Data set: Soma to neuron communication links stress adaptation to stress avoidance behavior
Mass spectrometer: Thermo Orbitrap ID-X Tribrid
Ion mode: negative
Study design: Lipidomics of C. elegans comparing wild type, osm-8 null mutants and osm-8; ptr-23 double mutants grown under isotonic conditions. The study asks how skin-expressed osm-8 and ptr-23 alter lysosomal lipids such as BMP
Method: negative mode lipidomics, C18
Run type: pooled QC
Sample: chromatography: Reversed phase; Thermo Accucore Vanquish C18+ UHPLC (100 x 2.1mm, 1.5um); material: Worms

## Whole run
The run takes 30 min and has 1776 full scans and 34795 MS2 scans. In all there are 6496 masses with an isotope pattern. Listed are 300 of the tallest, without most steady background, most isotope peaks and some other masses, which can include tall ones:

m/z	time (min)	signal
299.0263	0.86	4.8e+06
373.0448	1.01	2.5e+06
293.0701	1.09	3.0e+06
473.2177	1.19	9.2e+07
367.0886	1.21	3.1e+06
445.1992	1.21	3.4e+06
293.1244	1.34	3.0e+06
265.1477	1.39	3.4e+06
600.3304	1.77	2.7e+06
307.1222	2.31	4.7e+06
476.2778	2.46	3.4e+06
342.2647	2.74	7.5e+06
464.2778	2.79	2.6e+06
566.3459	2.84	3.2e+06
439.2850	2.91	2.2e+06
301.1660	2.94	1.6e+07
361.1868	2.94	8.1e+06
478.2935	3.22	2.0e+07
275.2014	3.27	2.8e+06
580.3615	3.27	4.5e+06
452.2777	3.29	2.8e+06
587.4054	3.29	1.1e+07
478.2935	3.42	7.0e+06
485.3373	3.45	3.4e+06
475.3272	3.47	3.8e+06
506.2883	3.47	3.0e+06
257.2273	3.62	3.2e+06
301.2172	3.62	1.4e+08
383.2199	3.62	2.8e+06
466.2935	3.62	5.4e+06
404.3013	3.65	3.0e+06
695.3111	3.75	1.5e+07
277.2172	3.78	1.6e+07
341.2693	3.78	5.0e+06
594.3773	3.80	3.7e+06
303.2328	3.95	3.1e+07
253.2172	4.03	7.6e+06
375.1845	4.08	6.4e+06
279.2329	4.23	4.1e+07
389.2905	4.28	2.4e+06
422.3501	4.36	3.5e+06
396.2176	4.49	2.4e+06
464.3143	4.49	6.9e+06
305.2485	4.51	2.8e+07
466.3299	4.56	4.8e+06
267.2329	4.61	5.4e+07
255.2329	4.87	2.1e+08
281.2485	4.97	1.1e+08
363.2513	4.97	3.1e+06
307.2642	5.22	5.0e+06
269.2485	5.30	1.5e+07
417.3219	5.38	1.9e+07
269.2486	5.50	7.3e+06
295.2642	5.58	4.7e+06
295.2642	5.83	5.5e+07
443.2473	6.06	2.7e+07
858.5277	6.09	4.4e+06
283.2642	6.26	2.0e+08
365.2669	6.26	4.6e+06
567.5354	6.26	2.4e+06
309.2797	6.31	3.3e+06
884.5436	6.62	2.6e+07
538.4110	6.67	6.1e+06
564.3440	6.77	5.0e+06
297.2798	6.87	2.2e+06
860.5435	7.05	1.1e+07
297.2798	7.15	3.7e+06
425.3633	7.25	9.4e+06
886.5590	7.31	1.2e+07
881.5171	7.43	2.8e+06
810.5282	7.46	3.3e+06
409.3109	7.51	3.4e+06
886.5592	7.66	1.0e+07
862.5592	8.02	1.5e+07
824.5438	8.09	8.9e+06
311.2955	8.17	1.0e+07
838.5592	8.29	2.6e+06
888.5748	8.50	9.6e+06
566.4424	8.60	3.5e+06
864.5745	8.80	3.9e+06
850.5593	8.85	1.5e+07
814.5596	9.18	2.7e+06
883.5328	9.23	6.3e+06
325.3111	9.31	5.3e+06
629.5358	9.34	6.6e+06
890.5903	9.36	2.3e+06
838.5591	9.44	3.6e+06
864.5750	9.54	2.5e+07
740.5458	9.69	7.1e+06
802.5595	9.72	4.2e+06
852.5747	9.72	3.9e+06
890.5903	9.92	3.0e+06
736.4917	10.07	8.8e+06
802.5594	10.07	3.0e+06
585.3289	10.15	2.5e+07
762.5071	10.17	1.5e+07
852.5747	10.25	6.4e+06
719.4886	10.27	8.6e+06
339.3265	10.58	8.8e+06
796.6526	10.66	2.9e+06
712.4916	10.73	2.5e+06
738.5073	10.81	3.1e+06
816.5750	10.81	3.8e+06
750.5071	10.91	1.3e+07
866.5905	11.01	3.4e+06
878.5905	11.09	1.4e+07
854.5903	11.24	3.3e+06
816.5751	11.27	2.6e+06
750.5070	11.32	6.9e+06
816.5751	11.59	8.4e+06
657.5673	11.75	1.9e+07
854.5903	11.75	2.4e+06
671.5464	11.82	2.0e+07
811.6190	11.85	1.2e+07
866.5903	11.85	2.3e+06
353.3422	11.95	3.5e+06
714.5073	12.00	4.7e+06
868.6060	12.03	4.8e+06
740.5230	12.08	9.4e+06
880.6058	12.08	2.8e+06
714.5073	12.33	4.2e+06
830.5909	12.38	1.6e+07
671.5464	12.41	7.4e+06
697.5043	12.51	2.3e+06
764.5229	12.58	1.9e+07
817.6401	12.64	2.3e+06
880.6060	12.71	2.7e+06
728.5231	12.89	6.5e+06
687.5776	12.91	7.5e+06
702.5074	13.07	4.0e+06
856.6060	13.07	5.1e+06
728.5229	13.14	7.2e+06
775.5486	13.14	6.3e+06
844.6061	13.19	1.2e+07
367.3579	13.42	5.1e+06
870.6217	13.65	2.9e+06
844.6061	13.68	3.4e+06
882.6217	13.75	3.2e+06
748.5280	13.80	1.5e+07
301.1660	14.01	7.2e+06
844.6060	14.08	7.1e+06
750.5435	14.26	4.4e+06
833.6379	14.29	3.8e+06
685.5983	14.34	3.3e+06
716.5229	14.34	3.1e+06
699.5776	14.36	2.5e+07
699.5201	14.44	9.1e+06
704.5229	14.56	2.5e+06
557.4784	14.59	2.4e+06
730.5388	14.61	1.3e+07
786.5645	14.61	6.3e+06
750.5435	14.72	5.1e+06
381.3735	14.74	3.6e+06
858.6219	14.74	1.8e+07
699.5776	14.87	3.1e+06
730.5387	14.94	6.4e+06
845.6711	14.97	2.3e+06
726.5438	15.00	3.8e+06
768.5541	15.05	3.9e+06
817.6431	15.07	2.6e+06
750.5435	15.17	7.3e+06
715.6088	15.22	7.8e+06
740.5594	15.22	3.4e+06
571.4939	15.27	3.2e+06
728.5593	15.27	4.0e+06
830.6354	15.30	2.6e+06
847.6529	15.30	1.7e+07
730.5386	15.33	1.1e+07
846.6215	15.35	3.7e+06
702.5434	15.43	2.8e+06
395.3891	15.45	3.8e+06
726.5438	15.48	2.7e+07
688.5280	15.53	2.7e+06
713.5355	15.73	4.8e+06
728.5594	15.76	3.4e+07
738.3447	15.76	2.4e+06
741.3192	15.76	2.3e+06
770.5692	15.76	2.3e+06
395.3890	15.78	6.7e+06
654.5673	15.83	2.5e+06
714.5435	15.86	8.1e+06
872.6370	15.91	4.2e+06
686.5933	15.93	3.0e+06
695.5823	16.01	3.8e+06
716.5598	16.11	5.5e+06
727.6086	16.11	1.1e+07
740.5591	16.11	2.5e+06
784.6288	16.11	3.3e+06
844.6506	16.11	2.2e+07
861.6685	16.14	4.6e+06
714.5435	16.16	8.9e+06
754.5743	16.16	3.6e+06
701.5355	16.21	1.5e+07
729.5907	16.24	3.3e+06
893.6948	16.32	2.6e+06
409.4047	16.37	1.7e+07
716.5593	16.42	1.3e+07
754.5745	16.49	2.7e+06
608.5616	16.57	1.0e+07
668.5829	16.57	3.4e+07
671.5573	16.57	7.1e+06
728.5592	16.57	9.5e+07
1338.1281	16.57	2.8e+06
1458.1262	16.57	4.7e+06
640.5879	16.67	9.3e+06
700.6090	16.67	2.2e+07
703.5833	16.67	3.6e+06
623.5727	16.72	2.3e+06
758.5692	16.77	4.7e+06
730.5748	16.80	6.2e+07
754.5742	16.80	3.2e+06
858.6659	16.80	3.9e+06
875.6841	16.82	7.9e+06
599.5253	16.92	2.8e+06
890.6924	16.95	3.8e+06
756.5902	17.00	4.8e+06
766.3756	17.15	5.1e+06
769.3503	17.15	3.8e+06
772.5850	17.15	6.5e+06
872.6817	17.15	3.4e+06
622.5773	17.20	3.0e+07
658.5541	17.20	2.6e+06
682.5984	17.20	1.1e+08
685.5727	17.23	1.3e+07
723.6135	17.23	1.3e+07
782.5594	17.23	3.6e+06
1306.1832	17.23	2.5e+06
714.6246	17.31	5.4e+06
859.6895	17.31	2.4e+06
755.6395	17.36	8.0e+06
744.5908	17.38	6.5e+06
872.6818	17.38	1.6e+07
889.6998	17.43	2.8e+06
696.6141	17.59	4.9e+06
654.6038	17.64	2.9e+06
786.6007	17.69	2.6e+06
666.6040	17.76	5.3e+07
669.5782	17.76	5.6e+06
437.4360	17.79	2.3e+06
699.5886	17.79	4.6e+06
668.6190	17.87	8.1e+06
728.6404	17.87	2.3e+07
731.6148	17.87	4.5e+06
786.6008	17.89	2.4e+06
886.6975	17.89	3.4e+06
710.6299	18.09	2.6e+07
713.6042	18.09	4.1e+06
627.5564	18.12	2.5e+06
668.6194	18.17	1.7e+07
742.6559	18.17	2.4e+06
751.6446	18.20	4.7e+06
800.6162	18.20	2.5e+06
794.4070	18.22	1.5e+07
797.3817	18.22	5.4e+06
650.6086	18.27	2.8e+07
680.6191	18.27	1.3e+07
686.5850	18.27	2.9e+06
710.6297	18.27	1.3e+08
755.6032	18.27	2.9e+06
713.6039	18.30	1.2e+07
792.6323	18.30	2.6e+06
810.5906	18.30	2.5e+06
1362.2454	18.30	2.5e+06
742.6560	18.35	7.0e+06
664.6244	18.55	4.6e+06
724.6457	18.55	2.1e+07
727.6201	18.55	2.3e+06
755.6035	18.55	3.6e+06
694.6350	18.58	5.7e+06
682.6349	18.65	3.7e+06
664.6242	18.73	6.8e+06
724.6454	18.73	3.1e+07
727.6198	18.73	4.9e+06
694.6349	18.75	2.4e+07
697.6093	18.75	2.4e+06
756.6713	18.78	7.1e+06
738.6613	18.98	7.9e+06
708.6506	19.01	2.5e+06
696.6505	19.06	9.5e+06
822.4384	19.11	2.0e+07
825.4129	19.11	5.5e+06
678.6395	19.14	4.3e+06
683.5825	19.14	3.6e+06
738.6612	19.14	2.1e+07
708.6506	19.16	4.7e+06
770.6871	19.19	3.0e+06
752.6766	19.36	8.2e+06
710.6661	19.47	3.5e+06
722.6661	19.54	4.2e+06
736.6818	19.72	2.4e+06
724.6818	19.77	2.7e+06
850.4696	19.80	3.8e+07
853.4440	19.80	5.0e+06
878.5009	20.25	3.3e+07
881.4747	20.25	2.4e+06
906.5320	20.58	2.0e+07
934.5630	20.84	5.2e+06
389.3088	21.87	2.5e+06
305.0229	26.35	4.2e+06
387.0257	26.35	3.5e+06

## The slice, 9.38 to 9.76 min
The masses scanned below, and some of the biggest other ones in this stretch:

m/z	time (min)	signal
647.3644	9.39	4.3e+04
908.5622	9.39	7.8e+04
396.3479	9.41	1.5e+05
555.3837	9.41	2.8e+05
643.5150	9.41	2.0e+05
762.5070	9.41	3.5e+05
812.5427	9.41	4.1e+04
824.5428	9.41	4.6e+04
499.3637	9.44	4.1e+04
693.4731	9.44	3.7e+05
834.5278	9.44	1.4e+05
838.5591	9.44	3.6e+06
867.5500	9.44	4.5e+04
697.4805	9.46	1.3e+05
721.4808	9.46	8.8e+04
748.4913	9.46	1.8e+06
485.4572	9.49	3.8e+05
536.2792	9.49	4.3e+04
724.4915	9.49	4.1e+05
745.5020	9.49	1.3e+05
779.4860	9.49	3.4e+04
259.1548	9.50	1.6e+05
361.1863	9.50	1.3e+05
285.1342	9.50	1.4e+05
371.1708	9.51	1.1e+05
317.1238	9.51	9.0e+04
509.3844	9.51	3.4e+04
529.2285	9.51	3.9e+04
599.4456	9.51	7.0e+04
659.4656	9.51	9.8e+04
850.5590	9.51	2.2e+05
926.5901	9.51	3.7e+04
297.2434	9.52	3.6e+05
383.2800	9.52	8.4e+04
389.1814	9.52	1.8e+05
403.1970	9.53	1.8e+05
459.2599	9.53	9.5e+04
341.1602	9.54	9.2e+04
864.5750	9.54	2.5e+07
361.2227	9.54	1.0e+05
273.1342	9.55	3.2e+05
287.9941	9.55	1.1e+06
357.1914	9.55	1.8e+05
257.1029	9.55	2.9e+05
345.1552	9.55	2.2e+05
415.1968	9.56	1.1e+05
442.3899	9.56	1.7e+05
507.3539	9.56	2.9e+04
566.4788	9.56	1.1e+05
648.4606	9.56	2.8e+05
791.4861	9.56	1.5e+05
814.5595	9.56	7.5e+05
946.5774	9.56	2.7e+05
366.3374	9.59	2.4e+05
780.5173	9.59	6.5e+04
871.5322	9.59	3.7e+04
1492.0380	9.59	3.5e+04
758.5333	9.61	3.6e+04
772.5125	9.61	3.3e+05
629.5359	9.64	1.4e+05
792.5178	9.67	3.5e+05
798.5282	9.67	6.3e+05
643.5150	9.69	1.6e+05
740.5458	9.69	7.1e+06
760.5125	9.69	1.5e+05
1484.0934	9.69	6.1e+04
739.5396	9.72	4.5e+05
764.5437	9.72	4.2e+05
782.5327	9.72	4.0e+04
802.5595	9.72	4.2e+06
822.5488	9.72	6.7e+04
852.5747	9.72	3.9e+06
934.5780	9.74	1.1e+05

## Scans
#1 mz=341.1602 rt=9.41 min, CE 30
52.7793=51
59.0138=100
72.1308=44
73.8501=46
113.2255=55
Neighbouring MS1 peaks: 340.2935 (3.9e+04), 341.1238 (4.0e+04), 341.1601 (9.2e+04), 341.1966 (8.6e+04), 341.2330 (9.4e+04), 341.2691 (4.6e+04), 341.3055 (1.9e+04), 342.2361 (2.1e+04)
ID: The ion is C17H25O7-. This scan alone may not settle the call. The spectrum may be mixed.

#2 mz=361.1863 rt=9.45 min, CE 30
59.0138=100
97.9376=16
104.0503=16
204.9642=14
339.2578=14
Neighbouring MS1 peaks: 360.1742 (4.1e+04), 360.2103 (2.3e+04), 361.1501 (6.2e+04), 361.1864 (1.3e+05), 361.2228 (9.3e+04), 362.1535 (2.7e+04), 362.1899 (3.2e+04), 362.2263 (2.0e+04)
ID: The ion is C17H29O8-. Estimated probability 0.93.
Annotated peaks: 59.0138: C2H3O2-

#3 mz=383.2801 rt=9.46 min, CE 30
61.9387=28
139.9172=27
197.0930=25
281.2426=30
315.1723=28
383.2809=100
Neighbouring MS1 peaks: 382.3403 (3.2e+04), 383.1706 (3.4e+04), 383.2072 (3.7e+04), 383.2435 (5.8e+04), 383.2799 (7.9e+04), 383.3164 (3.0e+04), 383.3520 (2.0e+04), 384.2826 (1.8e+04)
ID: The ion is C22H39O5-. This scan alone may not settle the call. Some main peaks are unassigned, so the spectrum may be mixed. The spectrum may be mixed.

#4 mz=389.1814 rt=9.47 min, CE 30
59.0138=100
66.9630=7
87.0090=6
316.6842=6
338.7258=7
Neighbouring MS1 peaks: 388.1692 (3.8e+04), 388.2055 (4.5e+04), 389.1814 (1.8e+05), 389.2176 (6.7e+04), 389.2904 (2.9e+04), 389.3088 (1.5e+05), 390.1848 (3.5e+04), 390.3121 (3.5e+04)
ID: The ion is C18H29O9-. Estimated probability 0.96.
Annotated peaks: 59.0138: C2H3O2-; 87.0090: C3H3O3-

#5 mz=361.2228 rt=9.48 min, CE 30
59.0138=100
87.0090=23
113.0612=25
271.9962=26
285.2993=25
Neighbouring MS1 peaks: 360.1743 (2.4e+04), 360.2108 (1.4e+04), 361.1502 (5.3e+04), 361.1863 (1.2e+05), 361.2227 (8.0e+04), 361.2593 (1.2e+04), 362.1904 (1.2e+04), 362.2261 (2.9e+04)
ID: The ion is C18H33O7-. Estimated probability 0.94.
Annotated peaks: 59.0138: C2H3O2-; 87.0090: C3H3O3-; 113.0612: C6H9O2-

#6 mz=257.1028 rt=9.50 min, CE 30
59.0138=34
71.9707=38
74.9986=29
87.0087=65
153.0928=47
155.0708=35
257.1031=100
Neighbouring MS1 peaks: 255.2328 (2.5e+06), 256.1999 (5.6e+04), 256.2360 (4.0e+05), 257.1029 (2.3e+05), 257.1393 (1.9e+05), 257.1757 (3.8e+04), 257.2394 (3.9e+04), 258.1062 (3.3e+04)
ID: The ion is C12H17O6-. Estimated probability 0.98.
Annotated peaks: 59.0138: C2H3O2-; 87.0087: C3H3O3-; 153.0928: C9H13O2-; 155.0708: C8H11O3-; 257.1031: C12H17O6- precursor

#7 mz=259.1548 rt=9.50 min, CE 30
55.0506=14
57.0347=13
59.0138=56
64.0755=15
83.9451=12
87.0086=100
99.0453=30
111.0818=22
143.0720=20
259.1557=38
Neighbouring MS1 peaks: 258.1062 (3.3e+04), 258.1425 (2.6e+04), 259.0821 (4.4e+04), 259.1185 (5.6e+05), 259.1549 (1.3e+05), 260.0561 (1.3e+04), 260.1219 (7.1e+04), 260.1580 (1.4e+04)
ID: The ion is C13H23O5-. Estimated probability 1.00.
Annotated peaks: 57.0347: C3H5O-; 59.0138: C2H3O2-; 87.0086: C3H3O3-; 99.0453: C5H7O2-; 111.0818: C7H11O-; 143.0720: C7H11O3-; 259.1557: C13H23O5- precursor

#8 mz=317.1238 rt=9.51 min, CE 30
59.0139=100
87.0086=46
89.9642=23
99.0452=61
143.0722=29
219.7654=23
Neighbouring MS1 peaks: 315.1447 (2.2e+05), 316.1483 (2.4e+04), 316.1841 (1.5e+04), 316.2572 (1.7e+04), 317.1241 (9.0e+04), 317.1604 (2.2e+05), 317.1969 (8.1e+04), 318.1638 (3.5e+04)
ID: The ion is C14H21O8-. Estimated probability 0.94.
Annotated peaks: 59.0139: C2H3O2-; 87.0086: C3H3O3-; 99.0452: C5H7O2-; 143.0722: C7H11O3-

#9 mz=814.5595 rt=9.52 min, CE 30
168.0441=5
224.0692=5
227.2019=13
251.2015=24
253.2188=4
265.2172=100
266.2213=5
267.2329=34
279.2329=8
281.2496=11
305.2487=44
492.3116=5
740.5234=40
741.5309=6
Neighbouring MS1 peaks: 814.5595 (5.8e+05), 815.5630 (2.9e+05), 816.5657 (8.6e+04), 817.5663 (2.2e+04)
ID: Fragments are those of a phosphatidylcholine. Mass fits PC 34:3, C42H78NO8P, as [M+CH3COO]-.
Annotated peaks: 168.0441: C4H11NO4P-; 224.0692: C7H15NO5P-; 227.2019: C14H27O2-; 251.2015: C16H27O2-; 265.2172: C17H29O2-; 267.2329: C17H31O2-; 279.2329: C18H31O2-; 305.2487: C20H33O2-; 740.5234: C41H75NO8P-

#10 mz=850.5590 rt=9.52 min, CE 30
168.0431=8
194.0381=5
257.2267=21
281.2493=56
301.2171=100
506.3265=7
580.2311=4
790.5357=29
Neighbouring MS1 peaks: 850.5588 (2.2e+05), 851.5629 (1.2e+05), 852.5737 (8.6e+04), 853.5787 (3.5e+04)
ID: The fragments point to phosphatidylcholine: PC 18:1_20:5, C46H80NO8P, [M+HCOO]-.
Annotated peaks: 168.0431: C4H11NO4P-; 257.2267: C19H29-; 281.2493: C18H33O2-; 301.2171: C20H29O2-; 506.3265: C25H49NO7P-

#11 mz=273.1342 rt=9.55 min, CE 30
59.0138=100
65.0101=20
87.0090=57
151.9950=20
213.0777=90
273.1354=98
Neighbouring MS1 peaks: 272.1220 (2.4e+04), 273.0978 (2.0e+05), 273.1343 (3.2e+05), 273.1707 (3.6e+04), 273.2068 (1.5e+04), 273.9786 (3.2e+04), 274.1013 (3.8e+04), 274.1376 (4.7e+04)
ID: The ion is C13H21O6-. Estimated probability 0.95.
Annotated peaks: 59.0138: C2H3O2-; 87.0090: C3H3O3-; 213.0777: C10H13O5-; 273.1354: C13H21O6- precursor

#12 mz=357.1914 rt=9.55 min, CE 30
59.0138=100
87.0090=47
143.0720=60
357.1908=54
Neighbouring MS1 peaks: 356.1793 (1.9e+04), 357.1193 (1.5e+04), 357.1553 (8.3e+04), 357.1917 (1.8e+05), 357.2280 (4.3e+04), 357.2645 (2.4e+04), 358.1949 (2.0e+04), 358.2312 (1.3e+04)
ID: The ion is C18H29O7-. Estimated probability 0.99.
Annotated peaks: 59.0138: C2H3O2-; 87.0090: C3H3O3-; 143.0720: C7H11O3-; 357.1908: C18H29O7- precursor

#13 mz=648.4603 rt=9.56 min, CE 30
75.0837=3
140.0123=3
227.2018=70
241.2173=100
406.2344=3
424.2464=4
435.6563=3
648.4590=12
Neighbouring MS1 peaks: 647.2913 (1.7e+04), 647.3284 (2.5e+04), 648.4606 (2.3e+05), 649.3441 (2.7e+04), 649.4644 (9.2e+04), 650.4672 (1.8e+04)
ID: Level 3: PE 14:0_15:0 | C34H68NO8P | [M-H]-.
Annotated peaks: 227.2018: C14H27O2-; 241.2173: C15H29O2-; 424.2464: C19H39NO7P-; 648.4590: C34H67NO8P- precursor

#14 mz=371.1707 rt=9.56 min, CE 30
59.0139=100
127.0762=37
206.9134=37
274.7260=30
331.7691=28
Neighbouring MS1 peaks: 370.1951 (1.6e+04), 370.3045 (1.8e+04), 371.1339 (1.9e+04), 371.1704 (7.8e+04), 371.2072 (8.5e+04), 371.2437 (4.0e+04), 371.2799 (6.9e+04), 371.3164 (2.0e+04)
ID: The ion is C18H27O8-. Estimated probability 0.91.
Annotated peaks: 59.0139: C2H3O2-; 127.0762: C7H11O2-

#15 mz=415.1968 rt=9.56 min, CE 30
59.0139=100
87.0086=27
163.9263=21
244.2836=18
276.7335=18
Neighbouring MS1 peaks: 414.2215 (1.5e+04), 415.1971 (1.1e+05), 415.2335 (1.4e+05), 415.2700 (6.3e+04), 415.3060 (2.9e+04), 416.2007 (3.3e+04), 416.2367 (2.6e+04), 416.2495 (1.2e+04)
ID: Best ion formula, uncertain: C20H31O9-. Estimated probability 0.84. The spectrum may be mixed.
Annotated peaks: 59.0139: C2H3O2-; 87.0086: C3H3O3-

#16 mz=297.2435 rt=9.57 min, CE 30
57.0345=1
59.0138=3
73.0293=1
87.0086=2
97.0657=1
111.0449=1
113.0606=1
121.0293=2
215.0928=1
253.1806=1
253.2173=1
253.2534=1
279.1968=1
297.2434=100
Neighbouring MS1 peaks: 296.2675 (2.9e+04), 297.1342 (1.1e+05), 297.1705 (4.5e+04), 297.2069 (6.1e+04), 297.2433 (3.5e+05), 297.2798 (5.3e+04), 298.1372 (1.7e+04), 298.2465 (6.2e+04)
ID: C18H33O3-; most likely C18H34O3 as [M-H]-. No structure assigned. Estimated probability 0.79.
Annotated peaks: 57.0345: C3H5O-; 59.0138: C2H3O2-; 73.0293: C3H5O2-; 87.0086: C3H3O3-; 97.0657: C6H9O-; 111.0449: C6H7O2-; 113.0606: C6H9O2-; 253.1806: C15H25O3-; 253.2173: C16H29O2-; 253.2534: C17H33O-; 297.2434: C18H33O3- precursor

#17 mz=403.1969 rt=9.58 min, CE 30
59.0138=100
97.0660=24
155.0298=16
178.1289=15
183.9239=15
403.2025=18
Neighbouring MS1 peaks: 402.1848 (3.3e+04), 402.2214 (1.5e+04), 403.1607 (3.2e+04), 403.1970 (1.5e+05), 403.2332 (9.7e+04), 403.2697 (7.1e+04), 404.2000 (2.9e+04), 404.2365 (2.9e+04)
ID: Best ion formula, uncertain: C19H31O9-. Estimated probability 0.83. The spectrum may be mixed.
Annotated peaks: 59.0138: C2H3O2-; 97.0660: C6H9O-

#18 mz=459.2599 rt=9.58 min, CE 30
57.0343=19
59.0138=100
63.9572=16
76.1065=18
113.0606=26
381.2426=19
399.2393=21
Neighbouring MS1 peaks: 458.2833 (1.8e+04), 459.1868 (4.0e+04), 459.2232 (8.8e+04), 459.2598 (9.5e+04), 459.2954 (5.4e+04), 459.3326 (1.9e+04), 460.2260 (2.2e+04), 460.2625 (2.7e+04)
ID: Best ion formula, uncertain: C23H39O9-. Estimated probability 0.62. The spectrum may be mixed.
Annotated peaks: 57.0343: C3H5O-; 59.0138: C2H3O2-; 113.0606: C6H9O2-; 399.2393: C21H35O7-

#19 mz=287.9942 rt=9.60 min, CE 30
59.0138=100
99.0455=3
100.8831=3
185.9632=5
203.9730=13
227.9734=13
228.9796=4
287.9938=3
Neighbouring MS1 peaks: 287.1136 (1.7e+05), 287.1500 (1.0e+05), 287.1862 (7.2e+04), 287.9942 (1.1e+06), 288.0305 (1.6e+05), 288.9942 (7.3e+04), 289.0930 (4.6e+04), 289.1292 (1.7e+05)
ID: Losses from the precursor: C2H4O2 to 227.9734. Formula candidates: C8H8N3O5P2- 0.64; C6H11NO8PS- 0.27. The first would be C8H9N3O5P2 as [M-H]-. Under C8H8N3O5P2-: fragment formulas: 227.9734 C6H4N3O3P2-, 203.9730 C4H4N3O3P2-, 59.0138 C2H3O2-. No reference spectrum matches.

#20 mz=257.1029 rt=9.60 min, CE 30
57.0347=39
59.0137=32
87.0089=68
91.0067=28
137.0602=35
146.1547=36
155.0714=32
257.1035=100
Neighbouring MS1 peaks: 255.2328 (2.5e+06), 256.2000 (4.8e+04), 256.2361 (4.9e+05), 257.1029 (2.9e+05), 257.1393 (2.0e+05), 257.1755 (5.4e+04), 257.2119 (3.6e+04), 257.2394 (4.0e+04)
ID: Best ion formula, uncertain: C12H17O6-. Estimated probability 0.73. The spectrum may be mixed.
Annotated peaks: 57.0347: C3H5O-; 59.0137: C2H3O2-; 87.0089: C3H3O3-; 137.0602: C8H9O2-; 155.0714: C8H11O3-; 257.1035: C12H17O6- precursor

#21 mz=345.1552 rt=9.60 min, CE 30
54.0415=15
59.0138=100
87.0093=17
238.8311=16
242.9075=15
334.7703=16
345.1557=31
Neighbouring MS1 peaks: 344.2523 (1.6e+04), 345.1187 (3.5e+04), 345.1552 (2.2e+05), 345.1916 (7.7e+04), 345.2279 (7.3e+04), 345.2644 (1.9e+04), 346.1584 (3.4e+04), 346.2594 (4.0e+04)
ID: Best ion formula, uncertain: C16H25O8-. Estimated probability 0.65.
Annotated peaks: 59.0138: C2H3O2-; 87.0093: C3H3O3-; 345.1557: C16H25O8- precursor

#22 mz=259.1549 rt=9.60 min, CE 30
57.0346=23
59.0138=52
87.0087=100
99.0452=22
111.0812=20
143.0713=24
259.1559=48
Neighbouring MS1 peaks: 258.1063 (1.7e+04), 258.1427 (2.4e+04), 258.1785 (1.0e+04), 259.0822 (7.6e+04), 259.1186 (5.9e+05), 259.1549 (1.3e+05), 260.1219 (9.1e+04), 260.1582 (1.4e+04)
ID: The ion is C13H23O5-. Estimated probability 1.00.
Annotated peaks: 57.0346: C3H5O-; 59.0138: C2H3O2-; 87.0087: C3H3O3-; 99.0452: C5H7O2-; 111.0812: C7H11O-; 143.0713: C7H11O3-; 259.1559: C13H23O5- precursor

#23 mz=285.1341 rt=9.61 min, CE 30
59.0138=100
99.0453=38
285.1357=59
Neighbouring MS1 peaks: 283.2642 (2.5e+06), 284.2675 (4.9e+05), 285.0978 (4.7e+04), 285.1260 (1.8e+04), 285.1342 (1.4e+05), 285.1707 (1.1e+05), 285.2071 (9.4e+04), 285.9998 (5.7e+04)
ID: Best ion formula, uncertain: C14H21O6-. This scan alone may not settle the call. Estimated probability 0.83. The spectrum may be mixed.
Annotated peaks: 59.0138: C2H3O2-; 99.0453: C5H7O2-; 285.1357: C14H21O6- precursor

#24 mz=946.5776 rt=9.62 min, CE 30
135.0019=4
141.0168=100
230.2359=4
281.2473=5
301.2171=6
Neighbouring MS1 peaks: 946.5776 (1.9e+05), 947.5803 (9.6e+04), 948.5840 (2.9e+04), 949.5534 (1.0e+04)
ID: Best ion formula, uncertain: C50H86NNaO12P-. This ion alone may not settle the call. Estimated probability 0.66.
Annotated peaks: 141.0168: C4H6NaO4-; 301.2171: C20H29O2-

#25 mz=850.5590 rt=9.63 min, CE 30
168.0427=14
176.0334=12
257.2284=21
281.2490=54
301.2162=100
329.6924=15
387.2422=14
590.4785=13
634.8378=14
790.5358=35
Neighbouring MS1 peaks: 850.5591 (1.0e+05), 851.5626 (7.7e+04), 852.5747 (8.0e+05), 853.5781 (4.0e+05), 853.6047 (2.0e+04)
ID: PC 18:1_20:5, C46H80NO8P, [M+HCOO]-; phosphatidylcholine by its class-specific fragments.
Annotated peaks: 168.0427: C4H11NO4P-; 176.0334: C2H11NO6P-; 257.2284: C19H29-; 281.2490: C18H33O2-; 387.2422: C23H33NO4-•; 590.4785: C36H64NO5-

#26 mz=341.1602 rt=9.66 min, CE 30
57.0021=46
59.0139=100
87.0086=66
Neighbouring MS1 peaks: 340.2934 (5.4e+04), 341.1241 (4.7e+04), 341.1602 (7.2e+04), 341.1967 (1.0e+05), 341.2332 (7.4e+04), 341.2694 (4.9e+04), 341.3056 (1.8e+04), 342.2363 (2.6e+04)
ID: The ion is C17H25O7-. Estimated probability 0.99.
Annotated peaks: 59.0139: C2H3O2-; 87.0086: C3H3O3-

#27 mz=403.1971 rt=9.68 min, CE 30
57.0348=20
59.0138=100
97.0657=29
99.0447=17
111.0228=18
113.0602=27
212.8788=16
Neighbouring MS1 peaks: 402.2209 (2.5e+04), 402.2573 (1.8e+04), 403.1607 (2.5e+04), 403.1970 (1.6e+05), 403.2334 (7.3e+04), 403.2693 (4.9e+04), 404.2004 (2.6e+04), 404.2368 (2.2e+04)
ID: The ion is C19H31O9-. Estimated probability 0.99.
Annotated peaks: 57.0348: C3H5O-; 59.0138: C2H3O2-; 97.0657: C6H9O-; 99.0447: C5H7O2-; 113.0602: C6H9O2-

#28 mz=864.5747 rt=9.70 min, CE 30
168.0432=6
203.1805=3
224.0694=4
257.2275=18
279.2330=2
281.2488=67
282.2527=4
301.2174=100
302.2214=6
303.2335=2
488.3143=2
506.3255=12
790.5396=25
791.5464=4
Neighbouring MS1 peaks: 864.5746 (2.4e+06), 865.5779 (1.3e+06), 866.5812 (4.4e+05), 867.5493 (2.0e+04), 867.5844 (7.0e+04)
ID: [M+CH3COO]- of PC 18:1_20:5, C46H80NO8P (rule-based lipid annotation). Chain lengths come from the fragments; sn-positions and double-bond positions are open.
Annotated peaks: 168.0432: C4H11NO4P-; 224.0694: C7H15NO5P-; 257.2275: C19H29-; 281.2488: C18H33O2-; 301.2174: C20H29O2-; 506.3255: C25H49NO7P-; 790.5396: C45H77NO8P-

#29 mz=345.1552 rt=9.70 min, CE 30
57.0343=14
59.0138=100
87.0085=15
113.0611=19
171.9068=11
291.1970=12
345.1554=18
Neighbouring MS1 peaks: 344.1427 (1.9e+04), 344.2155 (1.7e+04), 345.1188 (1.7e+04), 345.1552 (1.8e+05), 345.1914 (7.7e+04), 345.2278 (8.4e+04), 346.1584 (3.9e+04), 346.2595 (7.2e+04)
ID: The ion is C16H25O8-. Estimated probability 0.97.
Annotated peaks: 57.0343: C3H5O-; 59.0138: C2H3O2-; 87.0085: C3H3O3-; 113.0611: C6H9O2-; 345.1554: C16H25O8- precursor

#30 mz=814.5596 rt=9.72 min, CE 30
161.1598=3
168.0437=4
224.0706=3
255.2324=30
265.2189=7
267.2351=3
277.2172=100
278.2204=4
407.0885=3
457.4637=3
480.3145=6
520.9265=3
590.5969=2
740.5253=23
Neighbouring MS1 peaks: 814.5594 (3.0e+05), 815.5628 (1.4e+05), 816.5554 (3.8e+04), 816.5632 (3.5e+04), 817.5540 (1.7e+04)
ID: Level 3: PC 16:0_18:3 | C42H78NO8P | [M+CH3COO]-.
Annotated peaks: 168.0437: C4H11NO4P-; 255.2324: C16H31O2-; 277.2172: C18H29O2-; 740.5253: C41H75NO8P-

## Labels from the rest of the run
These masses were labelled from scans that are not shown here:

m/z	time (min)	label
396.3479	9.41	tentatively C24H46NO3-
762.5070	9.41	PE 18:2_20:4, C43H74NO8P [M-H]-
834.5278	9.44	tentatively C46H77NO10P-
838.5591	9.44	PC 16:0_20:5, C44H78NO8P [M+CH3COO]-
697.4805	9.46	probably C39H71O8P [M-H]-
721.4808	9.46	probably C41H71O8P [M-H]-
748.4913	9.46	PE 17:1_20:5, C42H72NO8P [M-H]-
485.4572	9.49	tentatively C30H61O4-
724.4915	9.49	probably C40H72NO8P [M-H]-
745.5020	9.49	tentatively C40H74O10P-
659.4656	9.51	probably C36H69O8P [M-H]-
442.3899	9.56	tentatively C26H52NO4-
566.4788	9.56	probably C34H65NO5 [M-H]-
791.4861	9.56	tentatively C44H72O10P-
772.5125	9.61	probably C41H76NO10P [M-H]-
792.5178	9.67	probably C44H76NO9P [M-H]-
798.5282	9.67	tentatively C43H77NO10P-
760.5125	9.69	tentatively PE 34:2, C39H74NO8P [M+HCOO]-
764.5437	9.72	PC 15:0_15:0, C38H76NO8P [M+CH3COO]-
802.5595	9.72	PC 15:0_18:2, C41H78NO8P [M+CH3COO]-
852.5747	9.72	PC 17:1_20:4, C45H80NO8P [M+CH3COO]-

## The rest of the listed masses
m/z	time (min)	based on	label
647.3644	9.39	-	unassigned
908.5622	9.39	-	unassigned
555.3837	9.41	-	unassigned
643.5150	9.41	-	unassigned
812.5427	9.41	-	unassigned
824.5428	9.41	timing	probably [M+HCOO]- of the molecule that gives 838.5591 (PC 16:0_20:5)
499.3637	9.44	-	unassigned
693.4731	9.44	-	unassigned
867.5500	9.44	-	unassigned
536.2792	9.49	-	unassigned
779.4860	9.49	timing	probably [M-H+CH3COONa]- of the molecule that gives 697.4805 (C39H71O8P)
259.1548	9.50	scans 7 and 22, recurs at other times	C13H23O5- (perhaps background, or a peak's tail)
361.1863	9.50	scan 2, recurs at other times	C17H29O8- (perhaps background, or a peak's tail)
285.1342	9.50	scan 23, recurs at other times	tentatively C14H21O6- (the spectrum may be mixed) (perhaps background, or a peak's tail)
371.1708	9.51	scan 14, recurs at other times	C18H27O8- (perhaps background, or a peak's tail)
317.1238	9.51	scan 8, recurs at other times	C14H21O8- (perhaps background, or a peak's tail)
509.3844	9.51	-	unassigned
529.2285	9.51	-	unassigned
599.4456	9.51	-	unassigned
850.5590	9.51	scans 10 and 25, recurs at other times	PC 18:1_20:5, C46H80NO8P [M+HCOO]- (perhaps background, or a peak's tail)
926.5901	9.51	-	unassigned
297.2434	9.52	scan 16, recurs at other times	probably C18H34O3 [M-H]- (perhaps background, or a peak's tail)
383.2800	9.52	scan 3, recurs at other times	probably C22H39O5- (the spectrum may be mixed) (perhaps background, or a peak's tail)
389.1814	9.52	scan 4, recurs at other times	C18H29O9- (perhaps background, or a peak's tail)
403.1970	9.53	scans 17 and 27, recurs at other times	tentatively C19H31O9- (the spectrum may be mixed) (perhaps background, or a peak's tail)
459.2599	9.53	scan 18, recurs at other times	tentatively C23H39O9- (the spectrum may be mixed) (perhaps background, or a peak's tail)
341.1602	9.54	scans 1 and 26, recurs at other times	probably C17H25O7- (the spectrum may be mixed) (perhaps background, or a peak's tail)
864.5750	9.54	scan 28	PC 18:1_20:5, C46H80NO8P [M+CH3COO]-
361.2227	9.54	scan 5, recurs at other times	C18H33O7- (perhaps background, or a peak's tail)
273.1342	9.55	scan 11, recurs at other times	C13H21O6- (perhaps background, or a peak's tail)
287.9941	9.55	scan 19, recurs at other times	unassigned (perhaps background, or a peak's tail)
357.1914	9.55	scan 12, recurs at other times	C18H29O7- (perhaps background, or a peak's tail)
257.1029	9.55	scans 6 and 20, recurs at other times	C12H17O6- (perhaps background, or a peak's tail)
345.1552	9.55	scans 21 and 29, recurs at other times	tentatively C16H25O8- (perhaps background, or a peak's tail)
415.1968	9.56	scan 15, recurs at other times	tentatively C20H31O9- (the spectrum may be mixed) (perhaps background, or a peak's tail)
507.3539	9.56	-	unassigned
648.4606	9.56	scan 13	PE 14:0_15:0, C34H68NO8P [M-H]-
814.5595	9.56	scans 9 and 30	PC 34:3, C42H78NO8P [M+CH3COO]-
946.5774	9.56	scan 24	tentatively C50H86NNaO12P-
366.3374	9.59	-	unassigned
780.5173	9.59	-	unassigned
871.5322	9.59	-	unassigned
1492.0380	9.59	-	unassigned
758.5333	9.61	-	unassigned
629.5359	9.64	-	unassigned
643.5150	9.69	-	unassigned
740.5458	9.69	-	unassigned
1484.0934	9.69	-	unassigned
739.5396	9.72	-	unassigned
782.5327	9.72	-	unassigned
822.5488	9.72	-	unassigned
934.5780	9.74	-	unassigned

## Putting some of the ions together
- At 9.44 min, 2 masses probably come from one molecule, PC 16:0_20:5 (C44H78NO8P): 838.5591 [M+CH3COO]- and 824.5428 [M+HCOO]-.
- At 9.46 min, 2 masses probably come from one molecule, C39H71O8P: 697.4805 [M-H]- and 779.4860 [M-H+CH3COONa]-.